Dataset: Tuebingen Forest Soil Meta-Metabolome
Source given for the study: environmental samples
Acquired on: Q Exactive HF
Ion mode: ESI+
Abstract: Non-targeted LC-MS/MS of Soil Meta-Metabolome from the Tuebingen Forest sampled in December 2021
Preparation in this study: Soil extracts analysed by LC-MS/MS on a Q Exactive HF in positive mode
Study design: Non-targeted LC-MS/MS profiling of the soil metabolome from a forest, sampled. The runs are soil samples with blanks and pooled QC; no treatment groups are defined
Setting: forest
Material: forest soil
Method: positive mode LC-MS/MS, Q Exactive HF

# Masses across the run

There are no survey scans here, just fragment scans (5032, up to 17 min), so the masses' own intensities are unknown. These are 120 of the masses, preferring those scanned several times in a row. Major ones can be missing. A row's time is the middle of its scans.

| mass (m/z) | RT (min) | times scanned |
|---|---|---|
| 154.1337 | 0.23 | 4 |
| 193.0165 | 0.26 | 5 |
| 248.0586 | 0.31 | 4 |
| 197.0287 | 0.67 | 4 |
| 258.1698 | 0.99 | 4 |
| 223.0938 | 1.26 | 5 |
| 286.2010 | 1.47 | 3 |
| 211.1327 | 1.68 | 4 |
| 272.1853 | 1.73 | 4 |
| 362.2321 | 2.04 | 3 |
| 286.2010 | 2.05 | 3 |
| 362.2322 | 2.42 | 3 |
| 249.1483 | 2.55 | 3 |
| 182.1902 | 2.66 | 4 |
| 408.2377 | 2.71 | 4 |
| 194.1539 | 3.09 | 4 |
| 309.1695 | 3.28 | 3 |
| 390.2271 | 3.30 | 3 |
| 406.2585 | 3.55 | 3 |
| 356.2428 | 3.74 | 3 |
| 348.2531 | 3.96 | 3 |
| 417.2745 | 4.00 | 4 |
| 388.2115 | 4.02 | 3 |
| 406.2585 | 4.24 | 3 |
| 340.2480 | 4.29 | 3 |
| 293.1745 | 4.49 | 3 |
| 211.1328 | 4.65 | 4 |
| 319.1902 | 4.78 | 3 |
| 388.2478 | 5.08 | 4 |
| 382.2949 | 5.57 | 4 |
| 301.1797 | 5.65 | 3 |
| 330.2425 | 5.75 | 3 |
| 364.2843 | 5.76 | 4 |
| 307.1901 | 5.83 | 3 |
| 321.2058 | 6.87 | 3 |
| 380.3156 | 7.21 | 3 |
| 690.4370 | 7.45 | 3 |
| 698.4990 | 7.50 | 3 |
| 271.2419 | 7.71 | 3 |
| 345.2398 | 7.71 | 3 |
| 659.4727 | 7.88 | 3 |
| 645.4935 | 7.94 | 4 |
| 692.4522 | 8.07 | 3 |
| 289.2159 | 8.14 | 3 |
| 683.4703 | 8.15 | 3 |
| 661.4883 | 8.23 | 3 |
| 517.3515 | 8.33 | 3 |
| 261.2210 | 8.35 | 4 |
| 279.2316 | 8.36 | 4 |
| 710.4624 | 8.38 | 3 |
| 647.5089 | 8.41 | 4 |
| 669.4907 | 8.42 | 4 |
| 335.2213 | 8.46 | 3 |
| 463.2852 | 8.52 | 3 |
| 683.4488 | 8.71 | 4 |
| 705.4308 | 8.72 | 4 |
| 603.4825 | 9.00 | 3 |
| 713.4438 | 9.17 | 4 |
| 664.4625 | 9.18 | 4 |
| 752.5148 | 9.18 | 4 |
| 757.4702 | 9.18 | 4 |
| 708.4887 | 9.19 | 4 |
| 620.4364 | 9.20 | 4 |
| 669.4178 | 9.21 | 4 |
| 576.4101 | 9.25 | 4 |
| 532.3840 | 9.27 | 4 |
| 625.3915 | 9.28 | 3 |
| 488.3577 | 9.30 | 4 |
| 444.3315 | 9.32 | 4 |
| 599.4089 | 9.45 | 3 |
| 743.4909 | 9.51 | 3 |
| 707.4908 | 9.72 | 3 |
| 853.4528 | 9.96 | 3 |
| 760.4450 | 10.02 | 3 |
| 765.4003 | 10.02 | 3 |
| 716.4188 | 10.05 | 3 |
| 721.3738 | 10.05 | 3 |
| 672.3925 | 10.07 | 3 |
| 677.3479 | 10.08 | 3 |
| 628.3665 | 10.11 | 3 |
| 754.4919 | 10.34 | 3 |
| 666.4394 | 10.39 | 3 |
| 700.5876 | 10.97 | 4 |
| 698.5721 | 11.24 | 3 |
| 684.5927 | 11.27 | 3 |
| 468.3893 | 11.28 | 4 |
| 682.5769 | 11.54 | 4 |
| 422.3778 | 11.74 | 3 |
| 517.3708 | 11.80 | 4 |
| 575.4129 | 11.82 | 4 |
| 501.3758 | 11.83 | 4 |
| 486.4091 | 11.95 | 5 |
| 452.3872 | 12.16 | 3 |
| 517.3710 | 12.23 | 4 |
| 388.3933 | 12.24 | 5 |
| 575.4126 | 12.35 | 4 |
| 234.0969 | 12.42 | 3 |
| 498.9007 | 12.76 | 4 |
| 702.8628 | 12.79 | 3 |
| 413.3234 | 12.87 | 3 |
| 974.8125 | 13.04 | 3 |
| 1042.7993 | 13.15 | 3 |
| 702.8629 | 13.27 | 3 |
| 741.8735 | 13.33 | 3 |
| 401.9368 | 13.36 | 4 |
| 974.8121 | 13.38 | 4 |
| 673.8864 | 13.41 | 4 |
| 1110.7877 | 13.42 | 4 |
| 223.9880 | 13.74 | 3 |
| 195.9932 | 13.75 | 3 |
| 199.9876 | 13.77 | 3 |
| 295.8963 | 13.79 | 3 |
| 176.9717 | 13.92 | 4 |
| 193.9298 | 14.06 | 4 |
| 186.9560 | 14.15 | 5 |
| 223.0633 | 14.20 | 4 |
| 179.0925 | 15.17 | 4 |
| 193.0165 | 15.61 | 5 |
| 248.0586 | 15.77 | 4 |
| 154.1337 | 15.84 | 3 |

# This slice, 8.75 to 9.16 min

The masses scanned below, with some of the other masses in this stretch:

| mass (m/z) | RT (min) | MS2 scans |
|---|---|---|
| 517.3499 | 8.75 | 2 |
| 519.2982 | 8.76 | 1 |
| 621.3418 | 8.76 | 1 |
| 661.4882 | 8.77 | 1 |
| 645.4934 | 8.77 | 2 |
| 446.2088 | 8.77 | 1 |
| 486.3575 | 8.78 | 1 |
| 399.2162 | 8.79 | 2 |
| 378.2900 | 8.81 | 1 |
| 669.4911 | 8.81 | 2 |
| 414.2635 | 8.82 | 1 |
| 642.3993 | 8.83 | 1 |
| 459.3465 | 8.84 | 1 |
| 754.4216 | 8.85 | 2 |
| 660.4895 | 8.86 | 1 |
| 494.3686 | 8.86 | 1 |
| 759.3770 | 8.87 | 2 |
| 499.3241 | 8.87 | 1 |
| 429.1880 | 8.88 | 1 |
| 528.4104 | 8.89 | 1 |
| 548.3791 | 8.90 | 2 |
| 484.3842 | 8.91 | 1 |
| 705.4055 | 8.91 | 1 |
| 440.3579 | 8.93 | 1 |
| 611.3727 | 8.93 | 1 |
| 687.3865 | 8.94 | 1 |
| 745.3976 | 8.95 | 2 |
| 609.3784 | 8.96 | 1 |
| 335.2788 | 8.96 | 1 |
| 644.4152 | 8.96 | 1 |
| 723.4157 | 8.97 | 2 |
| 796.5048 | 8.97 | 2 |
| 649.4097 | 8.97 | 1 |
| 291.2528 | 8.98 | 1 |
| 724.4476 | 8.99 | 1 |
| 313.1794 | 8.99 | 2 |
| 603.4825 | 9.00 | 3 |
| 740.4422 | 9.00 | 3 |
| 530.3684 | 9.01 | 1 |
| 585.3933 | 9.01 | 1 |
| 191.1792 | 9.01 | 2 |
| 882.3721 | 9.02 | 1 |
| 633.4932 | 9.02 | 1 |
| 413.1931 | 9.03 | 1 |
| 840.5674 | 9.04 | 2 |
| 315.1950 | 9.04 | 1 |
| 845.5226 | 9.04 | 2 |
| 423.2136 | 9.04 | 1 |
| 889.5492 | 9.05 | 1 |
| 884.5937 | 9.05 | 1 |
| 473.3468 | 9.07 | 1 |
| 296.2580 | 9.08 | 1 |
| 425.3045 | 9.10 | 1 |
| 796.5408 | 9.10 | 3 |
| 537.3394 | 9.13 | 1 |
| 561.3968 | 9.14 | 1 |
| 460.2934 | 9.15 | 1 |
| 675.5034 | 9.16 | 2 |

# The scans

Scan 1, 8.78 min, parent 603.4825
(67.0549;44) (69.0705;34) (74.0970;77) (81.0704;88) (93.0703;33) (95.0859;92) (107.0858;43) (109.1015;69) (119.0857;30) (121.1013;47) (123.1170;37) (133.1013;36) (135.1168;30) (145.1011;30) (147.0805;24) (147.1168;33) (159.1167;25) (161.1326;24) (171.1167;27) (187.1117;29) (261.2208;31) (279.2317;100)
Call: Small ions: 161.1326 C12H17+, 119.0857 C9H11+, 109.1015 C8H13+, 107.0858 C8H11+, 95.0859 C7H11+, 93.0703 C7H9+, 81.0704 C6H9+, 74.0970 C4H12N+.

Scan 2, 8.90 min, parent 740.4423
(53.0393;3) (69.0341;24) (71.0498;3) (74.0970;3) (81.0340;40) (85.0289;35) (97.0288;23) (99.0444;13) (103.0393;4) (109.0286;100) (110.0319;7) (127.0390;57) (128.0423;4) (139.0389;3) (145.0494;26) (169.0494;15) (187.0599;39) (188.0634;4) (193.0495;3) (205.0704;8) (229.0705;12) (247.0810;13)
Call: Ion C35H66NO15+, likely [M+NH4]+ of C35H62O15; structure open. Estimated probability 0.99.
Peaks:
  69.0341: C4H5O+
  81.0340: C5H5O+
  85.0289: C4H5O2+
  97.0288: C5H5O2+
  99.0444: C5H7O2+
  103.0393: C4H7O3+
  109.0286: C6H5O2+
  127.0390: C6H7O3+
  145.0494: C6H9O4+
  169.0494: C8H9O4+
  187.0599: C8H11O5+
  205.0704: C8H13O6+
  229.0705: C10H13O6+
  247.0810: C10H15O7+

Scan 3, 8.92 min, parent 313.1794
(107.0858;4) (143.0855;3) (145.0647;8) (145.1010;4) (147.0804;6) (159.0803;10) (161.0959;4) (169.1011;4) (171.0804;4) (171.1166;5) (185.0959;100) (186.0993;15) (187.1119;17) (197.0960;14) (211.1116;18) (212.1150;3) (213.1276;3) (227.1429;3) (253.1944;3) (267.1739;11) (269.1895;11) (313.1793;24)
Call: Composition C20H25O3+; not identified further. Estimated probability 1.00.
Peaks:
  107.0858: C8H11+
  145.0647: C10H9O+
  159.0803: C11H11O+
  161.0959: C11H13O+
  171.0804: C12H11O+
  185.0959: C13H13O+
  187.1119: C13H15O+
  197.0960: C14H13O+
  211.1116: C15H15O+
  267.1739: C19H23O+
  269.1895: C19H25O+
  313.1793: C20H25O3+ precursor

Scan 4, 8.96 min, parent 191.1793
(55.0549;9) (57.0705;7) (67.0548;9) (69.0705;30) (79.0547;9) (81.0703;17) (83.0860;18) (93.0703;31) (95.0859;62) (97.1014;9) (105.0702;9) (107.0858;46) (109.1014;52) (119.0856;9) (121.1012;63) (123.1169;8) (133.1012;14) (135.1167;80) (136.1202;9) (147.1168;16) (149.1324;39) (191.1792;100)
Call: Composition C14H23+; not identified further. Estimated probability 1.00.
Peaks:
  55.0549: C4H7+
  57.0705: C4H9+
  67.0548: C5H7+
  69.0705: C5H9+
  79.0547: C6H7+
  81.0703: C6H9+
  83.0860: C6H11+
  93.0703: C7H9+
  95.0859: C7H11+
  97.1014: C7H13+
  105.0702: C8H9+
  107.0858: C8H11+
  109.1014: C8H13+
  119.0856: C9H11+
  149.1324: C11H17+
  191.1792: C14H23+ precursor

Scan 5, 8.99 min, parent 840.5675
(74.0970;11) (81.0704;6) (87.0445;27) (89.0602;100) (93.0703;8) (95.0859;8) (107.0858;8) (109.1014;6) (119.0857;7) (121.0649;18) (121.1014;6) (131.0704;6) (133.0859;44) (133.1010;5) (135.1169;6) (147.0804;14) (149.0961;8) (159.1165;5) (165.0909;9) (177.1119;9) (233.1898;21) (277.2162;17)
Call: Likely Triton X-100.14, CC(C)(C)CC(C)(C)c1ccc(OCCOCCOCCOCCOCCOCCOCCOCCOCCOCCOCCOCCOCCOCCO)cc1 (C42H78O15, [M+NH4]+). Estimated probability 0.71.
Chance of each structure for C42H78O15 [M+NH4]+:
  Triton X-100.14, CC(C)(C)CC(C)(C)c1ccc(OCCOCCOCCOCCOCCOCCOCCOCCOCCOCCOCCOCCOCCOCCO)cc1 (0.71)
  CCCCCCCCc1ccc(OCCOCCOCCOCCOCCOCCOCCOCCOCCOCCOCCOCCOCCOCCO)cc1 (0.03)
  other (0.26)
Peaks:
  81.0704: C6H9+
  87.0445: C4H7O2+
  89.0602: C4H9O2+
  93.0703: C7H9+
  95.0859: C7H11+
  107.0858: C8H11+
  109.1014: C8H13+
  119.0857: C9H11+
  121.0649: C8H9O+
  131.0704: C6H11O3+
  165.0909: C10H13O2+
  177.1119: C8H17O4+
  233.1898: C16H25O+
  277.2162: C18H29O2+

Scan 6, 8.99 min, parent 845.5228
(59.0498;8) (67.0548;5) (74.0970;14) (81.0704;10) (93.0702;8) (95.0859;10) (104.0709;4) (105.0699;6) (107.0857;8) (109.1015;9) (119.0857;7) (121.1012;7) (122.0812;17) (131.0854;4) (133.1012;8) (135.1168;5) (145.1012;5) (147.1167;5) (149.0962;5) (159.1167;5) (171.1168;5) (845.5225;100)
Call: Comes out with scan 5, and the two masses fit one molecule, C42H78O15, as [M+NH4]+ there and [M+Na]+ here. The ion is then C42H78NaO15+.
Peaks:
  59.0498: C3H7O+
  67.0548: C5H7+
  81.0704: C6H9+
  93.0702: C7H9+
  95.0859: C7H11+
  105.0699: C8H9+
  107.0857: C8H11+
  109.1015: C8H13+
  119.0857: C9H11+
  845.5225: C42H78NaO15+ precursor

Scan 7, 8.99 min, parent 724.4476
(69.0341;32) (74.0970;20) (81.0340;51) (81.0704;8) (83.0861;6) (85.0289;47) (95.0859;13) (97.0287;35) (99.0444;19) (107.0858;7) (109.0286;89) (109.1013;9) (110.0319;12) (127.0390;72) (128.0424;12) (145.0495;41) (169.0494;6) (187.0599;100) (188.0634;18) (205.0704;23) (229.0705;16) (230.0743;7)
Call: Small ions: 145.0495 C6H9O4+, 127.0390 C6H7O3+, 109.1013 C8H13+, 109.0286 C6H5O2+, 107.0858 C8H11+, 99.0444 C5H7O2+, 97.0287 C5H5O2+, 95.0859 C7H11+, 85.0289 C4H5O2+, 83.0861 C6H11+, 81.0704 C6H9+, 81.0340 C5H5O+, 74.0970 C4H12N+.

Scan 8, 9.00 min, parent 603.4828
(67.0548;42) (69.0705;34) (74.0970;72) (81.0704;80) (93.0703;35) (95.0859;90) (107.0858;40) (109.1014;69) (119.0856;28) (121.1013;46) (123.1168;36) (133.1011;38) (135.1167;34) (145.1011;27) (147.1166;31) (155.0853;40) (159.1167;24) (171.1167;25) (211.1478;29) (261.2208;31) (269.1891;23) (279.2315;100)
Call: Tentative composition C34H67O8+. Estimated probability 0.80. Class: Fatty Acyls. This scan alone may not settle the call.
Peaks:
  67.0548: C5H7+
  69.0705: C5H9+
  81.0704: C6H9+
  93.0703: C7H9+
  95.0859: C7H11+
  107.0858: C8H11+
  109.1014: C8H13+
  119.0856: C9H11+
  155.0853: C12H11+
  211.1478: C16H19+
  261.2208: C18H29O+
  279.2315: C18H31O2+

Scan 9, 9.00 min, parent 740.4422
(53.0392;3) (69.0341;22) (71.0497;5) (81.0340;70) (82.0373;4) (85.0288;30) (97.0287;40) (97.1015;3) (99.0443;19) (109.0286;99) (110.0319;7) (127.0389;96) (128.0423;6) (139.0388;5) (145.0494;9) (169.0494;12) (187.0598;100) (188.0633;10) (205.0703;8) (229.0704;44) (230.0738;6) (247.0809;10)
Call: Ion C35H66NO15+, likely [M+NH4]+ of C35H62O15; structure open. Estimated probability 0.99.
Peaks:
  69.0341: C4H5O+
  71.0497: C4H7O+
  81.0340: C5H5O+
  85.0288: C4H5O2+
  97.0287: C5H5O2+
  99.0443: C5H7O2+
  109.0286: C6H5O2+
  127.0389: C6H7O3+
  139.0388: C7H7O3+
  145.0494: C6H9O4+
  169.0494: C8H9O4+
  187.0598: C8H11O5+
  205.0703: C8H13O6+
  229.0704: C10H13O6+
  247.0809: C10H15O7+

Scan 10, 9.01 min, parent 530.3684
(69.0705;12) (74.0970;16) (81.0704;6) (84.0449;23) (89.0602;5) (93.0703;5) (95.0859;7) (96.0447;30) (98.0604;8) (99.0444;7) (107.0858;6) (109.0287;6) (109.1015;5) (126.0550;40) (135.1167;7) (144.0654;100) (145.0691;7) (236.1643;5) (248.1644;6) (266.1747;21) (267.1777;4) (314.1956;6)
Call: Composition C28H52NO8+; not identified further. Estimated probability 0.94.
Peaks:
  69.0705: C5H9+
  74.0970: C4H12N+
  81.0704: C6H9+
  84.0449: C4H6NO+
  93.0703: C7H9+
  95.0859: C7H11+
  96.0447: C5H6NO+
  98.0604: C5H8NO+
  99.0444: C5H7O2+
  107.0858: C8H11+
  109.0287: C6H5O2+
  109.1015: C8H13+
  126.0550: C6H8NO2+
  144.0654: C6H10NO3+
  236.1643: C14H22NO2+
  248.1644: C15H22NO2+
  266.1747: C15H24NO3+

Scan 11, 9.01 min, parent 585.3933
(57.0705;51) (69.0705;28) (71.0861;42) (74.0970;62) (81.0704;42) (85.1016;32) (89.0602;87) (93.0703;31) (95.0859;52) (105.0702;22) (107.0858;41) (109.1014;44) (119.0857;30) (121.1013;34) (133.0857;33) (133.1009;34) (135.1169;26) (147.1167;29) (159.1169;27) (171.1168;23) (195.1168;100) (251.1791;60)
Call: Small ions: 119.0857 C9H11+, 109.1014 C8H13+, 107.0858 C8H11+, 105.0702 C8H9+, 95.0859 C7H11+, 93.0703 C7H9+, 89.0602 C4H9O2+, 85.1016 C6H13+, 81.0704 C6H9+, 74.0970 C4H12N+.

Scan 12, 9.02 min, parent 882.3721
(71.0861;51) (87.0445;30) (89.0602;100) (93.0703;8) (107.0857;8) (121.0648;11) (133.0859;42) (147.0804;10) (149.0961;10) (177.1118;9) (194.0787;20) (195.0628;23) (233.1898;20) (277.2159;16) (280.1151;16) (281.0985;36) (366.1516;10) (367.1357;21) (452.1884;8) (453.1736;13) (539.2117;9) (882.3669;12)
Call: Small ions: 121.0648 C8H9O+, 107.0857 C8H11+, 93.0703 C7H9+, 89.0602 C4H9O2+, 87.0445 C4H7O2+.

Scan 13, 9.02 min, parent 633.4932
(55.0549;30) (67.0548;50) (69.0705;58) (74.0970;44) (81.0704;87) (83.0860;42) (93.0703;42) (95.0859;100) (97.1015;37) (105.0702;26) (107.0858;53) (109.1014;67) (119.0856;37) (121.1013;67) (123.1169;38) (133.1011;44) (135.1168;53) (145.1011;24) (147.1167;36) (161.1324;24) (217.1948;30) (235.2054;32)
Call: Small ions: 161.1324 C12H17+, 119.0856 C9H11+, 109.1014 C8H13+, 107.0858 C8H11+, 105.0702 C8H9+, 97.1015 C7H13+, 95.0859 C7H11+, 93.0703 C7H9+, 83.0860 C6H11+, 81.0704 C6H9+, 74.0970 C4H12N+.

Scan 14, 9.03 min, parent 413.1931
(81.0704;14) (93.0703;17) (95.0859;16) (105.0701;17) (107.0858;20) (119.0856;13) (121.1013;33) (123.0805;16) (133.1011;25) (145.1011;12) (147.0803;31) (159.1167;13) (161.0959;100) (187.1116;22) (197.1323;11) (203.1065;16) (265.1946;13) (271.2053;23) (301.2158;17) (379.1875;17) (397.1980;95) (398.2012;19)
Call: Ion C22H30NaO6+, likely [M+Na]+ of C22H30O6; structure open. This scan alone may not settle the call. Estimated probability 0.77.
Peaks:
  81.0704: C6H9+
  93.0703: C7H9+
  95.0859: C7H11+
  105.0701: C8H9+
  107.0858: C8H11+
  119.0856: C9H11+
  123.0805: C8H11O+
  161.0959: C11H13O+
  187.1116: C13H15O+
  197.1323: C15H17+
  203.1065: C13H15O2+
  265.1946: C20H25+
  271.2053: C19H27O+
  301.2158: C20H29O2+

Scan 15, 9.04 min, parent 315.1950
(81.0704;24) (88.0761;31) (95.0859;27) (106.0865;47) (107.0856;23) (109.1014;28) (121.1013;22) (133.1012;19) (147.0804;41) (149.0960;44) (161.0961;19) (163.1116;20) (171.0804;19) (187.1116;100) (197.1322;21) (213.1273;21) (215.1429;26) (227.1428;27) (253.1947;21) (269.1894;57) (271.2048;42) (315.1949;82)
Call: [M+H]+ of C20H26O3; a weak lead is CC(C)c1ccc2c(c1)C(=O)CC1C(C)(C(=O)O)CCCC21C or something close to it. Estimated probability 0.54.
Chance of each structure for C20H26O3 [M+H]+:
  CC(C)c1ccc2c(c1)C(=O)CC1C(C)(C(=O)O)CCCC21C (0.13)
  12-Oxograndiflorenic acid, C=C1CC23CCC4C(C)(C(=O)O)CCCC4(C)C2=CC(=O)C1C3 (0.11)
  CC(C)c1ccc2c(c1)C(=O)CC1C(C)(OC=O)CCCC21C (0.10)
  CC(C)c1ccc2c(c1)C(=O)CC1(C)C(C(=O)O)CCCC21C (0.05)
  other (0.61)
Peaks:
  81.0704: C6H9+
  95.0859: C7H11+
  107.0856: C8H11+
  109.1014: C8H13+
  161.0961: C11H13O+
  163.1116: C11H15O+
  171.0804: C12H11O+
  187.1116: C13H15O+
  197.1322: C15H17+
  213.1273: C15H17O+
  215.1429: C15H19O+
  227.1428: C16H19O+
  253.1947: C19H25+
  269.1894: C19H25O+
  315.1949: C20H27O3+ precursor

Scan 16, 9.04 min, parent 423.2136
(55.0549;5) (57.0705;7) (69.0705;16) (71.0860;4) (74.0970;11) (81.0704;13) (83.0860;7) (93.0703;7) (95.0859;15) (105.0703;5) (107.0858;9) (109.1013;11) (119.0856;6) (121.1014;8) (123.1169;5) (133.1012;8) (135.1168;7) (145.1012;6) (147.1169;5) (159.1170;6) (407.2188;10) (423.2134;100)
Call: Ion C24H32NaO5+, likely [M+Na]+ of C24H32O5; structure open. Another ion of the same compound would help confirm this. Estimated probability 0.81.
Peaks:
  55.0549: C4H7+
  57.0705: C4H9+
  69.0705: C5H9+
  71.0860: C5H11+
  81.0704: C6H9+
  83.0860: C6H11+
  93.0703: C7H9+
  95.0859: C7H11+
  105.0703: C8H9+
  107.0858: C8H11+
  109.1013: C8H13+
  119.0856: C9H11+
  423.2134: C24H32NaO5+ precursor

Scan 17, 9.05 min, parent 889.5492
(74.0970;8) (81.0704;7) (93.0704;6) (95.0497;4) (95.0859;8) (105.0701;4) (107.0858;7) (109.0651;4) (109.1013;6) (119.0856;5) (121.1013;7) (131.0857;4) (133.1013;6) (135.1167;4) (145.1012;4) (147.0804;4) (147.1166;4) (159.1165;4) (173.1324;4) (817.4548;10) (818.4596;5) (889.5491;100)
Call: Small ions: 119.0856 C9H11+, 109.1013 C8H13+, 109.0651 C7H9O+, 107.0858 C8H11+, 105.0701 C8H9+, 95.0859 C7H11+, 95.0497 C6H7O+, 93.0704 C7H9+, 81.0704 C6H9+.

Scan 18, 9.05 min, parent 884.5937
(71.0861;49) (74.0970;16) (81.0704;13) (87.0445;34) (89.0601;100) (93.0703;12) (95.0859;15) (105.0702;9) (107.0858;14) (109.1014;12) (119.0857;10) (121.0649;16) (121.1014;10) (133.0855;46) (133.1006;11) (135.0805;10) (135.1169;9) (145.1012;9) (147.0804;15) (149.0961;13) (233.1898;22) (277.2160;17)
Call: Small ions: 135.0805 C9H11O+, 121.0649 C8H9O+, 119.0857 C9H11+, 109.1014 C8H13+, 107.0858 C8H11+, 105.0702 C8H9+, 95.0859 C7H11+, 93.0703 C7H9+, 89.0601 C4H9O2+, 87.0445 C4H7O2+, 81.0704 C6H9+.

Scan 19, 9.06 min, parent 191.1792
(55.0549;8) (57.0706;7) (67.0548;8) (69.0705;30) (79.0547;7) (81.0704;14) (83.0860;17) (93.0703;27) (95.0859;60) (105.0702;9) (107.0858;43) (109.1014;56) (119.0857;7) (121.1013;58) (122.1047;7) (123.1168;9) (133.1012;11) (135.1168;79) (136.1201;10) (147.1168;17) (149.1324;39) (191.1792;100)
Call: Composition C14H23+; not identified further. Estimated probability 1.00.
Peaks:
  55.0549: C4H7+
  57.0706: C4H9+
  67.0548: C5H7+
  69.0705: C5H9+
  79.0547: C6H7+
  81.0704: C6H9+
  83.0860: C6H11+
  93.0703: C7H9+
  95.0859: C7H11+
  105.0702: C8H9+
  107.0858: C8H11+
  109.1014: C8H13+
  119.0857: C9H11+
  149.1324: C11H17+
  191.1792: C14H23+ precursor

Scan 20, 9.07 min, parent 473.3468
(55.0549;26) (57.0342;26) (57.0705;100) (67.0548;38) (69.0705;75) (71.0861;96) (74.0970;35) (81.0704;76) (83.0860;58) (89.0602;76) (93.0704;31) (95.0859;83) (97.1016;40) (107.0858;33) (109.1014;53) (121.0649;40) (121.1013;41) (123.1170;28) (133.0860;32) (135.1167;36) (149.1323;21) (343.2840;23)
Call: Small ions: 149.1323 C11H17+, 121.0649 C8H9O+, 109.1014 C8H13+, 107.0858 C8H11+, 97.1016 C7H13+, 95.0859 C7H11+, 93.0704 C7H9+, 89.0602 C4H9O2+, 83.0860 C6H11+, 81.0704 C6H9+, 71.0861 C5H11+.

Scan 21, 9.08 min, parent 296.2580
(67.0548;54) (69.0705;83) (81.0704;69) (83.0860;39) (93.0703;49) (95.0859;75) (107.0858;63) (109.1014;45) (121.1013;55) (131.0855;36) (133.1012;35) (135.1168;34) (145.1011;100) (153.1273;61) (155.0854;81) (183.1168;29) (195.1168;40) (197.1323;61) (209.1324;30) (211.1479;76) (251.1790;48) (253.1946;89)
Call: Composition C18H34NO2+; not identified further. This scan alone may not settle the call. Estimated probability 0.98.
Peaks:
  67.0548: C5H7+
  69.0705: C5H9+
  81.0704: C6H9+
  83.0860: C6H11+
  93.0703: C7H9+
  95.0859: C7H11+
  107.0858: C8H11+
  109.1014: C8H13+
  153.1273: C10H17O+

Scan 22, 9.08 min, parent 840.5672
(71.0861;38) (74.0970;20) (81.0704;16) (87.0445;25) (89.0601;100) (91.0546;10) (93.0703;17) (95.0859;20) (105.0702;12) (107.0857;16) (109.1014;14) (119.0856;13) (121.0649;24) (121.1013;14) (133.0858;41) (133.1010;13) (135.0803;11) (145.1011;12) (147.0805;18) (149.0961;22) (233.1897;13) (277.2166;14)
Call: Tentative composition C42H82NO15+. Estimated probability 0.71.
Peaks:
  71.0861: C5H11+
  81.0704: C6H9+
  87.0445: C4H7O2+
  89.0601: C4H9O2+
  91.0546: C7H7+
  93.0703: C7H9+
  95.0859: C7H11+
  105.0702: C8H9+
  107.0857: C8H11+
  109.1014: C8H13+
  119.0856: C9H11+
  121.0649: C8H9O+
  135.0803: C9H11O+
  233.1897: C16H25O+
  277.2166: C18H29O2+

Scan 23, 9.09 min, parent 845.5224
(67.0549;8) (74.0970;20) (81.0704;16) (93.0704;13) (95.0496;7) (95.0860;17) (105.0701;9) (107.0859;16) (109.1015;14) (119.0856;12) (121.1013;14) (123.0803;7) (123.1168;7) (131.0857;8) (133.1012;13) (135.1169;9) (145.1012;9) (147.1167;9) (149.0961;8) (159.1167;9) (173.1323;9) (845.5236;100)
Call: Elutes with scan 5, and the two masses fit one molecule, C42H78O15, as [M+NH4]+ there and [M+Na]+ here. That would make the ion C42H78NaO15+.
Peaks:
  67.0549: C5H7+
  81.0704: C6H9+
  93.0704: C7H9+
  95.0496: C6H7O+
  95.0860: C7H11+
  105.0701: C8H9+
  107.0859: C8H11+
  109.1015: C8H13+
  119.0856: C9H11+
  123.0803: C8H11O+
  845.5236: C42H78NaO15+ precursor

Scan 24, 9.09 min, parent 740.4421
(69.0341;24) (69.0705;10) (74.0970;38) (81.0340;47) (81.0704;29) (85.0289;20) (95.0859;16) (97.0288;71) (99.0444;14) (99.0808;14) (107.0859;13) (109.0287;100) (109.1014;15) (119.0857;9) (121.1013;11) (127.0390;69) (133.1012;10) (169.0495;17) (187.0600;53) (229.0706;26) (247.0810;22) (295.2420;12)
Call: Composition C35H66NO15+; not identified further. Estimated probability 0.99.
Peaks:
  69.0341: C4H5O+
  69.0705: C5H9+
  81.0340: C5H5O+
  81.0704: C6H9+
  85.0289: C4H5O2+
  95.0859: C7H11+
  97.0288: C5H5O2+
  99.0444: C5H7O2+
  99.0808: C6H11O+
  107.0859: C8H11+
  109.0287: C6H5O2+
  109.1014: C8H13+
  119.0857: C9H11+
  127.0390: C6H7O3+
  169.0495: C8H9O4+
  187.0600: C8H11O5+
  229.0706: C10H13O6+
  247.0810: C10H15O7+
  295.2420: C22H31+

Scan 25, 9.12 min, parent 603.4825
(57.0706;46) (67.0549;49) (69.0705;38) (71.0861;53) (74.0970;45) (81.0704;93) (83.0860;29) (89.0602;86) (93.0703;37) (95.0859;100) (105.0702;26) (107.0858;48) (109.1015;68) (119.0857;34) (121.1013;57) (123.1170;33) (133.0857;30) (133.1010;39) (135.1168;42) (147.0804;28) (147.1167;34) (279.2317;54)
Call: Ion C34H67O8+, likely [M+H]+ of C34H66O8; structure open. Estimated probability 0.86. Class: Fatty Acyls. This scan alone may not settle the call.
Peaks:
  57.0706: C4H9+
  67.0549: C5H7+
  69.0705: C5H9+
  71.0861: C5H11+
  81.0704: C6H9+
  83.0860: C6H11+
  93.0703: C7H9+
  95.0859: C7H11+
  105.0702: C8H9+
  107.0858: C8H11+
  109.1015: C8H13+
  119.0857: C9H11+
  279.2317: C18H31O2+

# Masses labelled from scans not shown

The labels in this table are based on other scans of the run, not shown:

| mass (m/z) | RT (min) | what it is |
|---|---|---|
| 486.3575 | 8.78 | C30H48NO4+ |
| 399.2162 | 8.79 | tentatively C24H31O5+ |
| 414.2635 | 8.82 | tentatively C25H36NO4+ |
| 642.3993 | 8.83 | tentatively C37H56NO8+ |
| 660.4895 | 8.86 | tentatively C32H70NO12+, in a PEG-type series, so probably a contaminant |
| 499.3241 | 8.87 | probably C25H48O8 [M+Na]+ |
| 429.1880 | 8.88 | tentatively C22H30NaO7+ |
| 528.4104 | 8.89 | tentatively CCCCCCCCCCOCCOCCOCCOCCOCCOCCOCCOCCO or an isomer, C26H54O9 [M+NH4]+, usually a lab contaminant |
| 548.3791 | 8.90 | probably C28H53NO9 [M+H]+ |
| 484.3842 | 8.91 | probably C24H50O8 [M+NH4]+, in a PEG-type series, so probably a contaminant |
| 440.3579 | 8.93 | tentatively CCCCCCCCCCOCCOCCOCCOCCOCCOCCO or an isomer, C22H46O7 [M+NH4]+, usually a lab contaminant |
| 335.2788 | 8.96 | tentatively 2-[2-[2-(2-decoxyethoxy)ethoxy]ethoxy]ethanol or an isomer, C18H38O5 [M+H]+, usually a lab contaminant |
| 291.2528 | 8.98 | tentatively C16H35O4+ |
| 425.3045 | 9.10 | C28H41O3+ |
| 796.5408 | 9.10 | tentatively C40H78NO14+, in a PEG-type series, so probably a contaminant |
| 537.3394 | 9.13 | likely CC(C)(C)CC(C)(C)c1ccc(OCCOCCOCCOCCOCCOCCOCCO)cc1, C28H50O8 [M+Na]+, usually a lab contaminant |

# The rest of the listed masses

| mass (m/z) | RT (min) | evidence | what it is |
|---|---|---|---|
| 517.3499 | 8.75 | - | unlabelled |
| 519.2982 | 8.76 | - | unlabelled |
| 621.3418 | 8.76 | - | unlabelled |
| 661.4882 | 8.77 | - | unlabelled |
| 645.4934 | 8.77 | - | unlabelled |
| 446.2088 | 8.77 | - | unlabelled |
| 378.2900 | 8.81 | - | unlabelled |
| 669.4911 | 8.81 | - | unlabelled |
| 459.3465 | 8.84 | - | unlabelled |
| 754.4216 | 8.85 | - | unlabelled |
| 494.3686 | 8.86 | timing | probably [M+NH4]+ of the molecule that gives 499.3241 (C25H48O8) |
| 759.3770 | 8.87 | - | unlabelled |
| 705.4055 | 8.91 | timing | probably [M+H-H2O]+ of the molecule that gives 740.4422 (C35H62O15) |
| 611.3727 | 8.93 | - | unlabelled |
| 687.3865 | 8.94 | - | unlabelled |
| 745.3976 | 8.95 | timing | probably [M+Na]+ of the molecule that gives 740.4422 (C35H62O15) |
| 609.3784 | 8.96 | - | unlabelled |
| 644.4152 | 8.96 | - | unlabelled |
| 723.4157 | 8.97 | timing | probably [M+H]+ of the molecule that gives 740.4422 (C35H62O15) |
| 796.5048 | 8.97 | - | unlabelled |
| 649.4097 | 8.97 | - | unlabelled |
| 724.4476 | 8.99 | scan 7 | unlabelled |
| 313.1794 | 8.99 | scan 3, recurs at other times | C20H25O3+ (perhaps background, or a peak's tail) |
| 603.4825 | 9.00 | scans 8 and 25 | probably C34H66O8 [M+H]+ |
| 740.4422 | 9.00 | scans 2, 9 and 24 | probably C35H62O15 [M+NH4]+ |
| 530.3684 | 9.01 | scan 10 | C28H52NO8+ |
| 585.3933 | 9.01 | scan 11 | unlabelled |
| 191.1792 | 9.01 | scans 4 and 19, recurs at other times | C14H23+ (perhaps background, or a peak's tail) |
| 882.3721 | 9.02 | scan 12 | unlabelled |
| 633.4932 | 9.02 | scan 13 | unlabelled |
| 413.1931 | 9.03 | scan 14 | probably C22H30O6 [M+Na]+ |
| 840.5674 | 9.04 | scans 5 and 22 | likely Triton X-100.14, C42H78O15 [M+NH4]+, usually a lab contaminant |
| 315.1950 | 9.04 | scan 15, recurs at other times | tentatively CC(C)c1ccc2c(c1)C(=O)CC1C(C)(C(=O)O)CCCC21C or an isomer, C20H26O3 [M+H]+ (perhaps background, or a peak's tail) |
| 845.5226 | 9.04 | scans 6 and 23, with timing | probably [M+Na]+ of the molecule that gives 840.5674 (likely Triton X-100.14), usually a lab contaminant |
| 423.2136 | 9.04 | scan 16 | probably C24H32O5 [M+Na]+ |
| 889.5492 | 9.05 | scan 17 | unlabelled |
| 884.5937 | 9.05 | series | probably a PEG-type polymer or detergent, in a series with steps of C2H4O |
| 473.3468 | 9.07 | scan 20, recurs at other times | unlabelled (perhaps background, or a peak's tail) |
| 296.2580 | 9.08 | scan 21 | probably C18H34NO2+ |
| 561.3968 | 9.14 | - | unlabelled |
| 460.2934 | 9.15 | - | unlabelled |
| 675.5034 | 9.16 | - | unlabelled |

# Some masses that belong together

- At 8.87 min, 2 masses probably come from one molecule, C25H48O8: 499.3241 [M+Na]+ and 494.3686 [M+NH4]+.
- At 9.00 min, 4 masses probably come from one molecule, C35H62O15: 740.4422 [M+NH4]+, 723.4157 [M+H]+, 745.3976 [M+Na]+ and 705.4055 [M+H-H2O]+.
- At 9.04 min, 2 masses probably come from one molecule, likely Triton X-100.14 (C42H78O15), usually a lab contaminant: 840.5674 [M+NH4]+ and 845.5226 [M+Na]+.